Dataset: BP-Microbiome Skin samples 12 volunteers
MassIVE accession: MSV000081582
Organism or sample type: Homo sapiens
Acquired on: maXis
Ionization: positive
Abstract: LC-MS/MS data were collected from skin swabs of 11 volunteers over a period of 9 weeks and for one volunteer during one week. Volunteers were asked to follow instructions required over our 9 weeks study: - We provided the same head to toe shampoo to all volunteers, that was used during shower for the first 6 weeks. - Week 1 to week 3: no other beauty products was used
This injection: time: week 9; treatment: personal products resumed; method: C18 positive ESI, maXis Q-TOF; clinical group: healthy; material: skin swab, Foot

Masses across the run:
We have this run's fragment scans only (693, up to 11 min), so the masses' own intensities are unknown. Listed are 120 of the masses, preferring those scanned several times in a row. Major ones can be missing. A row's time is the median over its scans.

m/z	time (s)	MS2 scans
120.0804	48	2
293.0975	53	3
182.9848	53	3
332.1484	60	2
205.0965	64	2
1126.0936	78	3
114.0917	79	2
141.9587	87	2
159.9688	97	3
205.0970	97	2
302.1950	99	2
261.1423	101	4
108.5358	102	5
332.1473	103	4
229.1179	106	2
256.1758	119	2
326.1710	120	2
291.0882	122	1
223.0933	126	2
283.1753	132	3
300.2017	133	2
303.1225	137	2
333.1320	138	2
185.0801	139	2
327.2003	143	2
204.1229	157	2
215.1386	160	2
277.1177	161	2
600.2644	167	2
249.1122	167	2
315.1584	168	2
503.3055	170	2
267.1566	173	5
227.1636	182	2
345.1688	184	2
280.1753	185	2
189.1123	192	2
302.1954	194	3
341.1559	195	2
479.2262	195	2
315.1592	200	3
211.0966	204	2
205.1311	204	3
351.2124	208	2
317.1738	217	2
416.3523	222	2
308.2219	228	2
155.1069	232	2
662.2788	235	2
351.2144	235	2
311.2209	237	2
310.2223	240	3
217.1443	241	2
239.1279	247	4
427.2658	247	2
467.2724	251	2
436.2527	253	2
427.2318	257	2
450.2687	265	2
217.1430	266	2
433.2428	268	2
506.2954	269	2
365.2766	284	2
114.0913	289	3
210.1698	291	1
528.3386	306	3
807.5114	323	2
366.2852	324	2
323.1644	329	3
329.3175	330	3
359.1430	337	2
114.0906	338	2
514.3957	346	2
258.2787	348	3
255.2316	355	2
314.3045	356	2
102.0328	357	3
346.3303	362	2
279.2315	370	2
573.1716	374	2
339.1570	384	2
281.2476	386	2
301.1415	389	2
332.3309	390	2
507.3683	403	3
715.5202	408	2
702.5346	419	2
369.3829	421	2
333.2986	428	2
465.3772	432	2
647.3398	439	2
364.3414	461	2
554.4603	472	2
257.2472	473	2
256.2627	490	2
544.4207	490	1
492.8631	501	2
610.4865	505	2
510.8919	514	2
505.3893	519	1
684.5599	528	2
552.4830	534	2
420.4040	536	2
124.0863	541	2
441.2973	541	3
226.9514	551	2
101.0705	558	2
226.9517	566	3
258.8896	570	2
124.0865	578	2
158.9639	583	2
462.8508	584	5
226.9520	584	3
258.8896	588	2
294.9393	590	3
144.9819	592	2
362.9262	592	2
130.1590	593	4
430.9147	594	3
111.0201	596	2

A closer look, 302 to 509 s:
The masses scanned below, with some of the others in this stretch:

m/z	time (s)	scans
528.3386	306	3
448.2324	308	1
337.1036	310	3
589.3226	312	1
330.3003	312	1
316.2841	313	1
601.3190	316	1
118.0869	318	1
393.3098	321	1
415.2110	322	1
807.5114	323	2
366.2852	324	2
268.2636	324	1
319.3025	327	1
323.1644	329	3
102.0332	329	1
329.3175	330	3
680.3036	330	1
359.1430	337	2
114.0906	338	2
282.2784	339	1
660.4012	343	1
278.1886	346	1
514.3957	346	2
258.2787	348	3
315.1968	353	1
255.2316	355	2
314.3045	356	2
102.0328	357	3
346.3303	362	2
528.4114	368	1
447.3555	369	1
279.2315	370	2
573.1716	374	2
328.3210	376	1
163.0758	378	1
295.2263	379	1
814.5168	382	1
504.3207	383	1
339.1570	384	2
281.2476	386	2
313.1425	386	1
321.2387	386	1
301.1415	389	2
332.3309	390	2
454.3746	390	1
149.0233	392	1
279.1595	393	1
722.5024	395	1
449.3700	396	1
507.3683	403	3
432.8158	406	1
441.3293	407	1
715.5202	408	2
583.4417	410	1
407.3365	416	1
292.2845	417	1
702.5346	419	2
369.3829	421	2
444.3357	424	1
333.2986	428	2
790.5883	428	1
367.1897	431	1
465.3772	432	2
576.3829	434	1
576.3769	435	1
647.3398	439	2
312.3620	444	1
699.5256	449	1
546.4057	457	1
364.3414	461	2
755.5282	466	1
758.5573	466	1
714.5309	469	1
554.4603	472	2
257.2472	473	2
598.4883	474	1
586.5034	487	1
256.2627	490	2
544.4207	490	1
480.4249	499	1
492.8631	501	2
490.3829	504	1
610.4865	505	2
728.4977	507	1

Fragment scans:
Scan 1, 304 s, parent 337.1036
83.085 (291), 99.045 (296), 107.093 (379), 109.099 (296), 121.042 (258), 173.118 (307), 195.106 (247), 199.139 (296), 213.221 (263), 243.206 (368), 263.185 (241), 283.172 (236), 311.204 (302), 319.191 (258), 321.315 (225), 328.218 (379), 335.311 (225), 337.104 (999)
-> Best ion formula, uncertain: C18H18NaO5+. This ion alone may not settle the call. Some main peaks are unassigned, so the spectrum may be mixed.

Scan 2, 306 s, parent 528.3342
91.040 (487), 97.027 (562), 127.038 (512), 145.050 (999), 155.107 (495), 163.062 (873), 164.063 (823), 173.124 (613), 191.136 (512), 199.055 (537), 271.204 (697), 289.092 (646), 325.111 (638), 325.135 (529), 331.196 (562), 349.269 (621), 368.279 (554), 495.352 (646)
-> Best ion formula, uncertain: C24H50NO11+. This scan alone may not settle the call.
Peak formulas, by exact mass:
  91.040: C3H7O3+
  97.027: C5H5O2+
  127.038: C6H7O3+
  145.050: C6H9O4+
  155.107: C9H15O2+
  271.204: C19H27O+
  289.092: C12H17O8+
  368.279: C21H38NO4+

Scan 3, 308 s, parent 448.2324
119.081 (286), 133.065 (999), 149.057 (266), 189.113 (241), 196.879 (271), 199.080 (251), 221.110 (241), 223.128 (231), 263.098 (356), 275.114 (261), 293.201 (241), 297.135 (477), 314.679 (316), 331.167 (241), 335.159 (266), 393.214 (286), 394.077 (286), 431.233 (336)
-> Best ion formula, uncertain: C24H34NO7+. This ion alone may not settle the call.

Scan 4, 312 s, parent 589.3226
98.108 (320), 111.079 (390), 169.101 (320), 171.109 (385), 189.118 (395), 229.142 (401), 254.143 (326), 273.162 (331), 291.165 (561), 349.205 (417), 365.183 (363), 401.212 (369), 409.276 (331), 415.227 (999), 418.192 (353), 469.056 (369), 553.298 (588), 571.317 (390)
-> Best ion formula, uncertain: C29H49O12+. This ion alone may not settle the call. Some main peaks are unassigned, so the spectrum may be mixed.

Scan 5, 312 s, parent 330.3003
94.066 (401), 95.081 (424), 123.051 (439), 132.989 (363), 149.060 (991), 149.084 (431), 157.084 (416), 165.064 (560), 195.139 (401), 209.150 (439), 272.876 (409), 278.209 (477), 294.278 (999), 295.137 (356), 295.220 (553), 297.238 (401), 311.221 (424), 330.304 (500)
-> Mass differences fit 2 H2O to 294.278. Fragments with one fitting formula: 94.066 C6H8N+.

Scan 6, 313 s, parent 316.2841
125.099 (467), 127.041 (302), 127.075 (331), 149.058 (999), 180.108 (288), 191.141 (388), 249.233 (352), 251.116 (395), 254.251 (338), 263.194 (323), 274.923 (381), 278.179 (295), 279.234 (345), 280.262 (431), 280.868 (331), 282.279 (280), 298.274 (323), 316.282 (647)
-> Best ion formula, uncertain: C18H38NO3+. Some main peaks are unassigned, so the spectrum may be mixed.

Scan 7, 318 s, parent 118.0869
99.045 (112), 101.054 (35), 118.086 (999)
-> Best ion formula, uncertain: C5H12NO2+. This scan alone may not settle the call.

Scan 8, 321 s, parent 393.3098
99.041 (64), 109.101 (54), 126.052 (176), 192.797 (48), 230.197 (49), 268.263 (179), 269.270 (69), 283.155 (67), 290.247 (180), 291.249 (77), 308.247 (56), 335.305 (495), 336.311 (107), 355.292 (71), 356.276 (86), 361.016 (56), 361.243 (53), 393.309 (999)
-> [M+Na]+ of C21H42N2O3; a weak lead is Myristamidopropyl betaine, CCCCCCCCCCCCCC(=O)NCCC[N+](C)(C)CC(=O)[O-] or something close to it.
Peak formulas, by exact mass:
  99.041: C3H8NaO2+
  109.101: C8H13+
  126.052: C4H9NNaO2+
  268.263: C17H34NO+
  393.309: C21H42N2NaO3+ (precursor)

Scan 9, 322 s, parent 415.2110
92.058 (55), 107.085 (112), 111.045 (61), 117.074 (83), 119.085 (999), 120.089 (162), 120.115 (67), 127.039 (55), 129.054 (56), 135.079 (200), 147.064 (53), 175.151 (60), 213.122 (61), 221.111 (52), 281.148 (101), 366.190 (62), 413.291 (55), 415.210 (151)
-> Ion C24H31O6+, likely [M+H]+ of C24H30O6; structure open.
Peak formulas, by exact mass:
  107.085: C8H11+
  111.045: C6H7O2+
  119.085: C9H11+
  127.039: C6H7O3+
  129.054: C6H9O3+
  147.064: C6H11O4+
  415.210: C24H31O6+ (precursor)

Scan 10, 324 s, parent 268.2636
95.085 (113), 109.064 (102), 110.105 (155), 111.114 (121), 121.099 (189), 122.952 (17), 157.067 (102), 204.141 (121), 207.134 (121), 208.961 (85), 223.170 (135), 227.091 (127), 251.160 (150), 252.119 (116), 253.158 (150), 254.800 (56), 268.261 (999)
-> Best ion formula, uncertain: C17H34NO+. This scan alone may not settle the call.

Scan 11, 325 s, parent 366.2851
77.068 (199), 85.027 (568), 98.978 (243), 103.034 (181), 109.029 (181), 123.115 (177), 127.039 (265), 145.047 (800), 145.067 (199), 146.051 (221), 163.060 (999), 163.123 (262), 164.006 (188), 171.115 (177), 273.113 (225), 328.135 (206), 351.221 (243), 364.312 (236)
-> Best ion formula, uncertain: C18H40NO6+. Some main peaks are unassigned, so the spectrum may be mixed.

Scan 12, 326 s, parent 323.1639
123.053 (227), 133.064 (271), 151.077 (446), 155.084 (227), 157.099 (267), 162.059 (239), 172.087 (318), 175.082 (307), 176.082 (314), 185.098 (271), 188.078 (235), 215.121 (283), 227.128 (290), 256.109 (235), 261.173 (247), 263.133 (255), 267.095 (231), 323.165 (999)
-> Composition C21H23O3+; not identified further. This scan alone may not settle the call. Some main peaks are unassigned, so the spectrum may be mixed.

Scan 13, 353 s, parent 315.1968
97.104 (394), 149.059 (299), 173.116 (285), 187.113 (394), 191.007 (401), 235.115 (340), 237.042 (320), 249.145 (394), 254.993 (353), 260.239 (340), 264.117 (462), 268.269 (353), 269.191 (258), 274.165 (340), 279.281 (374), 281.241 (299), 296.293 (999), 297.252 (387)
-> Best ion formula, uncertain: C20H27O3+. This spectrum alone may not be enough to confirm it. Some main peaks are unassigned, so the spectrum may be mixed.

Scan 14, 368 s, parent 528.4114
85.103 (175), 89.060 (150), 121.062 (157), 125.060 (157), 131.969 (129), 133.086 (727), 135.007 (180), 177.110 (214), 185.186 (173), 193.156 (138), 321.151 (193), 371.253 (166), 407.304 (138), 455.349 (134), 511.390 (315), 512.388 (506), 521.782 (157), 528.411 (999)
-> Best ion formula, uncertain: C26H58NO9+.

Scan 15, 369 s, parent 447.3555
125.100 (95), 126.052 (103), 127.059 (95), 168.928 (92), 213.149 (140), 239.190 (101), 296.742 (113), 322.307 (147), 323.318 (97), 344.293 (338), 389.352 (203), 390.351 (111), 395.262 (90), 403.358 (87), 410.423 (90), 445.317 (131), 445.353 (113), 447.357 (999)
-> Best ion formula, uncertain: C25H48N2NaO3+. This ion alone may not settle the call.

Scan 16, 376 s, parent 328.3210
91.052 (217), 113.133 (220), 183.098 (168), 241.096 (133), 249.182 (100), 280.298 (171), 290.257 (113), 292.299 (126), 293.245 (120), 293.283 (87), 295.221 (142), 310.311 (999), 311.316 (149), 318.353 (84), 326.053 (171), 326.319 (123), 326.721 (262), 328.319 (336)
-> Composition C20H42NO2+; not identified further.

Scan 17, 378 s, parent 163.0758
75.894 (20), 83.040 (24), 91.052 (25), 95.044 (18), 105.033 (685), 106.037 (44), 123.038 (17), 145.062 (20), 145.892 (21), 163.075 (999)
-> Composition C10H11O2+; not identified further. This scan alone may not settle the call.
Ranked candidates for C10H10O2 [M+H]+:
  26% Allyl benzoate, C=CCOC(=O)c1ccccc1
  16% Benzoylacetone, CC(=O)CC(=O)c1ccccc1
  5% cyclopropyl benzoate, O=C(OC1CC1)c1ccccc1
  3% 2-(oxiran-2-yl)-1-phenylethanone, O=C(CC1CO1)c1ccccc1
  50% something else
Peak formulas, by exact mass:
  105.033: C7H5O+ (C3H6O lost)
  163.075: C10H11O2+ (precursor)

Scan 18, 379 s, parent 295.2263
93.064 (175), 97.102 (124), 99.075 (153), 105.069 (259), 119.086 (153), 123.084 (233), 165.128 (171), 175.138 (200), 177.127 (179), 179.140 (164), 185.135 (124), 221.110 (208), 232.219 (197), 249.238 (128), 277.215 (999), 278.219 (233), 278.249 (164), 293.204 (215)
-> Ion C18H31O3+, likely [M+H]+ of C18H30O3; structure open.

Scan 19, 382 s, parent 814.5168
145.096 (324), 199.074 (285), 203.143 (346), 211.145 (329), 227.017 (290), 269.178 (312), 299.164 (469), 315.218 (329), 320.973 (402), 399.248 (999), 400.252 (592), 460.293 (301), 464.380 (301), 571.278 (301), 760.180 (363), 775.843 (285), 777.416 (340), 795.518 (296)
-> [2M+NH4]+ of C18H39O7P; a weak lead is Tri(butoxyethyl)phosphate, CCCCOCCOP(=O)(OCCOCCCC)OCCOCCCC or something close to it. This ion alone may not settle the call.
Peak formulas, by exact mass:
  203.143: C14H19O+
  211.145: C9H24O3P+
  460.293: C20H48NO6P2+

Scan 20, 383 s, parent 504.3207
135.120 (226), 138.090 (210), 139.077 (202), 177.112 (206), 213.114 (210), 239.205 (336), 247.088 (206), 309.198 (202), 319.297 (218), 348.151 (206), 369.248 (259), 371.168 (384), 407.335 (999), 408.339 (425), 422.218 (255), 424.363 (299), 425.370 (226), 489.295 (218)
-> Best ion formula, uncertain: C22H50NO9S+. This scan alone may not settle the call.

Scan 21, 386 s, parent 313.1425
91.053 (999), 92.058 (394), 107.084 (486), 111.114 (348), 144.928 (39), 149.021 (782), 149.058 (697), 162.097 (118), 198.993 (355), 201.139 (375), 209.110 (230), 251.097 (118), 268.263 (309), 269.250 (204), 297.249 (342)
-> Composition C19H21O4+; not identified further. Some main peaks are unassigned, so the spectrum may be mixed.

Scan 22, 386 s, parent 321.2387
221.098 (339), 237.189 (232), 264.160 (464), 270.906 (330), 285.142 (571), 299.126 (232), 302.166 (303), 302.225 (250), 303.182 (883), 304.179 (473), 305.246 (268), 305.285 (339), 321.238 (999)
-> Best ion formula, uncertain: C18H34NaO3+. This ion alone may not settle the call. Some main peaks are unassigned, so the spectrum may be mixed.

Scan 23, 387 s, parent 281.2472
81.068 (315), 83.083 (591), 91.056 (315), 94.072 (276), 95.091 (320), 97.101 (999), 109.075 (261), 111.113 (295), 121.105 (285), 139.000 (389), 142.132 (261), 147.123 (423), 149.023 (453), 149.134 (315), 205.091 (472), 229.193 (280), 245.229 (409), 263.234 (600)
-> Composition C18H33O2+; not identified further. Some main peaks are unassigned, so the spectrum may be mixed.

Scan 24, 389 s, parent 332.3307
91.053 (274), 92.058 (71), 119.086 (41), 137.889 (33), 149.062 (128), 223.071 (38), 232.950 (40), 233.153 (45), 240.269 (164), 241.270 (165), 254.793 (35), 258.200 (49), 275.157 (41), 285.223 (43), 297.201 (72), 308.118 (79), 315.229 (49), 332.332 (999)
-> Likely Benzyl-dimethyl-tetradecylammonium, CCCCCCCCCCCCCC[N+](C)(C)Cc1ccccc1 or a close isomer (C23H42N, [M]+).

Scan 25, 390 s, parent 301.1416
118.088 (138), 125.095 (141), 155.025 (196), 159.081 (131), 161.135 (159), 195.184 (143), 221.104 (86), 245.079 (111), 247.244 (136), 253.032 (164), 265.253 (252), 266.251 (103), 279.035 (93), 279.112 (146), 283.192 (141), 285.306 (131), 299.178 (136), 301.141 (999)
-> Best ion formula, uncertain: C16H22NaO4+. This scan alone may not settle the call. Some main peaks are unassigned, so the spectrum may be mixed.

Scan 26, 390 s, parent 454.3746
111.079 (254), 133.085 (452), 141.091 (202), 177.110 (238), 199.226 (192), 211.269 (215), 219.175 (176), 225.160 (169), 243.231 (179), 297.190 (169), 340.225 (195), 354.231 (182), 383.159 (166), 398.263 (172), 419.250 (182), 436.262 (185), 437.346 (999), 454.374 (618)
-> Composition C23H52NO7+; not identified further. This scan alone may not settle the call.

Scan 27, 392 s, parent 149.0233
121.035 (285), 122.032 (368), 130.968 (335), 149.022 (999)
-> Best ion formula, uncertain: C8H5O3+.

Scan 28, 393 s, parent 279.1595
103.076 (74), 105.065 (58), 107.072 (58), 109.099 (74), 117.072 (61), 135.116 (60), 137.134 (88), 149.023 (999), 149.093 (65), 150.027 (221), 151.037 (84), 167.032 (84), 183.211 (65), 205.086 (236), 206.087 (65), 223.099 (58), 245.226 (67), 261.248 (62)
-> [M+H]+ of C16H22O4; a weak lead is Dibutyl phthalate, CCCCOC(=O)c1ccccc1C(=O)OCCCC or something close to it. Likely class: Benzene and substituted derivatives.
Ranked candidates for C16H22O4 [M+H]+:
  25% Dibutyl phthalate, CCCCOC(=O)c1ccccc1C(=O)OCCCC
  4% Dibutyl terephthalate, CCCCOC(=O)c1ccc(C(=O)OCCCC)cc1
  4% Diisobutyl phthalate, CC(C)COC(=O)c1ccccc1C(=O)OCC(C)C
  67% something else
Peak formulas, by exact mass:
  103.076: C5H11O2+
  135.116: C10H15+
  137.134: C10H17+
  149.023: C8H5O3+
  167.032: C8H7O4+
  205.086: C12H13O3+ (C4H10O lost)

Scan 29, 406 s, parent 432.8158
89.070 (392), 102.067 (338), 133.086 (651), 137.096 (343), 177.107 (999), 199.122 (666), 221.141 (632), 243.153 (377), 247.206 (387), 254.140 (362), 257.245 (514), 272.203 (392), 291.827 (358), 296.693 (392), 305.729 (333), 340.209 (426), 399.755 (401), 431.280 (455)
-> Fragments with one fitting formula: 89.070 C3H9N2O+.

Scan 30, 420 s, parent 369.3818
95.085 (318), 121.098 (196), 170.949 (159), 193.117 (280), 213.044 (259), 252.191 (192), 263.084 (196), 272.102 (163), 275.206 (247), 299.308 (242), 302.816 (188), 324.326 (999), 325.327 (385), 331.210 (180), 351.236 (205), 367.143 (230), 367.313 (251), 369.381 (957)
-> Composition C23H49N2O+; not identified further. This scan alone may not settle the call.

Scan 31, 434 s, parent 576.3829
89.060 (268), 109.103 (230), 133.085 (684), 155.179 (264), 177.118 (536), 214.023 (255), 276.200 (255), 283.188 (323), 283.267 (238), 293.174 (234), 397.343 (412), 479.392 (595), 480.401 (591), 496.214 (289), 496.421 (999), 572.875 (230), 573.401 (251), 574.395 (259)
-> Fragments with one fitting formula: 155.179 C11H23+, 89.060 C4H9O2+. Often a marker: 89.060 (polyethylene glycol unit); isomers are possible.

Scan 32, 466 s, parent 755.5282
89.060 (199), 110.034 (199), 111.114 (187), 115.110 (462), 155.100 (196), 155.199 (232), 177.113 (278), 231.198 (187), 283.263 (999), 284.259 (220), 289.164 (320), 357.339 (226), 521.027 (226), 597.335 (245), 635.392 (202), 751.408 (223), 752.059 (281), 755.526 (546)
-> Fragments with one fitting formula: 110.034 C4H4N3O+, 89.060 C4H9O2+. Often a marker: 89.060 (polyethylene glycol unit); isomers are possible.

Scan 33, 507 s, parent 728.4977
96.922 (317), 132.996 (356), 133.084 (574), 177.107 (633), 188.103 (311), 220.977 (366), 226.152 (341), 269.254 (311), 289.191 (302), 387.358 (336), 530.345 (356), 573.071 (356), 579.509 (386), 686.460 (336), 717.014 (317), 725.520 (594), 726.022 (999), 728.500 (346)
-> No confident match or formula.

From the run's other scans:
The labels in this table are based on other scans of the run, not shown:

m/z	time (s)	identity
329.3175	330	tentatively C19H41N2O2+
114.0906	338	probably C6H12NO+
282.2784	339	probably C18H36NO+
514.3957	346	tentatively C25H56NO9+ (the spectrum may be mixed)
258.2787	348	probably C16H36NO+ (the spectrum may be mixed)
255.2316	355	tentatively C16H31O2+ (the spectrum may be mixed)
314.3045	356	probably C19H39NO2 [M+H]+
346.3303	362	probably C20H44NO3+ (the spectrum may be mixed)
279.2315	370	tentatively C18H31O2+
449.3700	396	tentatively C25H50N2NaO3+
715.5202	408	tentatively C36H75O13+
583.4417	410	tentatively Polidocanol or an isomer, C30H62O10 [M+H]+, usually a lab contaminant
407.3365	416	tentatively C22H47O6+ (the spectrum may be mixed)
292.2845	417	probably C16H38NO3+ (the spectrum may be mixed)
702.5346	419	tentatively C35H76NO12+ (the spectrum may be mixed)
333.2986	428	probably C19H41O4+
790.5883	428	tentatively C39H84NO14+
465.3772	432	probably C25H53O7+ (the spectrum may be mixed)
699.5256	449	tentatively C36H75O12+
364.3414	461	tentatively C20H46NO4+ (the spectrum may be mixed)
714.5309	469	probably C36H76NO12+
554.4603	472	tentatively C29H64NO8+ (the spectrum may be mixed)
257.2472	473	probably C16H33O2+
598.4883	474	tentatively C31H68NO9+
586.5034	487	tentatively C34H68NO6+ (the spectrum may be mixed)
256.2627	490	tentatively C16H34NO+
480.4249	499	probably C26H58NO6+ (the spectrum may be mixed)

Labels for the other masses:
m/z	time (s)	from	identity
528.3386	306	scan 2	tentatively C24H50NO11+
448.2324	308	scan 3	tentatively C24H34NO7+
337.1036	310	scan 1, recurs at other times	tentatively C18H18NaO5+ (the spectrum may be mixed) (perhaps background, or a peak's tail)
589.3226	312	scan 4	tentatively C29H49O12+ (the spectrum may be mixed)
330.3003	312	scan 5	unknown
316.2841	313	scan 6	tentatively C18H38NO3+ (the spectrum may be mixed)
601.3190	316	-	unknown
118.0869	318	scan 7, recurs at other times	tentatively C5H12NO2+ (perhaps background, or a peak's tail)
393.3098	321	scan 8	tentatively Myristamidopropyl betaine or an isomer, C21H42N2O3 [M+Na]+, usually a lab contaminant
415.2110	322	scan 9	probably C24H30O6 [M+H]+
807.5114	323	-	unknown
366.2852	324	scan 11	tentatively C18H40NO6+ (the spectrum may be mixed)
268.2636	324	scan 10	tentatively C17H34NO+
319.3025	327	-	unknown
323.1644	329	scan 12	probably C21H23O3+ (the spectrum may be mixed)
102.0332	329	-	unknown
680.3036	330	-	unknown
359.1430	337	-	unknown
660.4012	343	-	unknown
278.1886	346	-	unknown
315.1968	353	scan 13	tentatively C20H27O3+ (the spectrum may be mixed)
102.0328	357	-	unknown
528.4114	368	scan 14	tentatively C26H58NO9+
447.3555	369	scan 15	tentatively C25H48N2NaO3+
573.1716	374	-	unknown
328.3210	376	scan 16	probably C20H42NO2+
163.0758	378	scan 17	probably C10H11O2+
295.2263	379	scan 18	probably C18H30O3 [M+H]+
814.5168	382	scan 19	tentatively Tri(butoxyethyl)phosphate or an isomer, C18H39O7P [2M+NH4]+, usually a lab contaminant
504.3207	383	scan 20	tentatively C22H50NO9S+
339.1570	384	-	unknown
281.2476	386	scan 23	probably C18H33O2+ (the spectrum may be mixed)
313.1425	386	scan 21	probably C19H21O4+ (the spectrum may be mixed)
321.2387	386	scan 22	tentatively C18H34NaO3+ (the spectrum may be mixed)
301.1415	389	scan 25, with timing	probably [M+Na]+ of the molecule that gives 279.1595 (tentatively Dibutyl phthalate or an isomer), usually a lab contaminant
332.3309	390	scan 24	likely Benzyl-dimethyl-tetradecylammonium or an isomer, C23H42N [M]+, usually a lab contaminant
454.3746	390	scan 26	probably C23H52NO7+
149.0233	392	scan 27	tentatively C8H5O3+
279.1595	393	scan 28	tentatively Dibutyl phthalate or an isomer, C16H22O4 [M+H]+, usually a lab contaminant
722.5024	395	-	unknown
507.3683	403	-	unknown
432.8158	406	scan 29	unknown
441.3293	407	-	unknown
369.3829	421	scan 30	probably C23H49N2O+
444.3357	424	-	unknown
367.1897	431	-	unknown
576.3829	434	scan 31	unknown
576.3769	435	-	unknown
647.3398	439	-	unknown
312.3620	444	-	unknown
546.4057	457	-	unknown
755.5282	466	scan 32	unknown
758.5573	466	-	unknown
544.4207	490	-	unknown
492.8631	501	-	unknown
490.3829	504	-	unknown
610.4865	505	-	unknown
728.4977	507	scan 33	unknown

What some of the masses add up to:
- At 393 s, 2 masses probably come from one molecule, tentatively Dibutyl phthalate or an isomer (C16H22O4), usually a lab contaminant: 279.1595 [M+H]+ and 301.1415 [M+Na]+.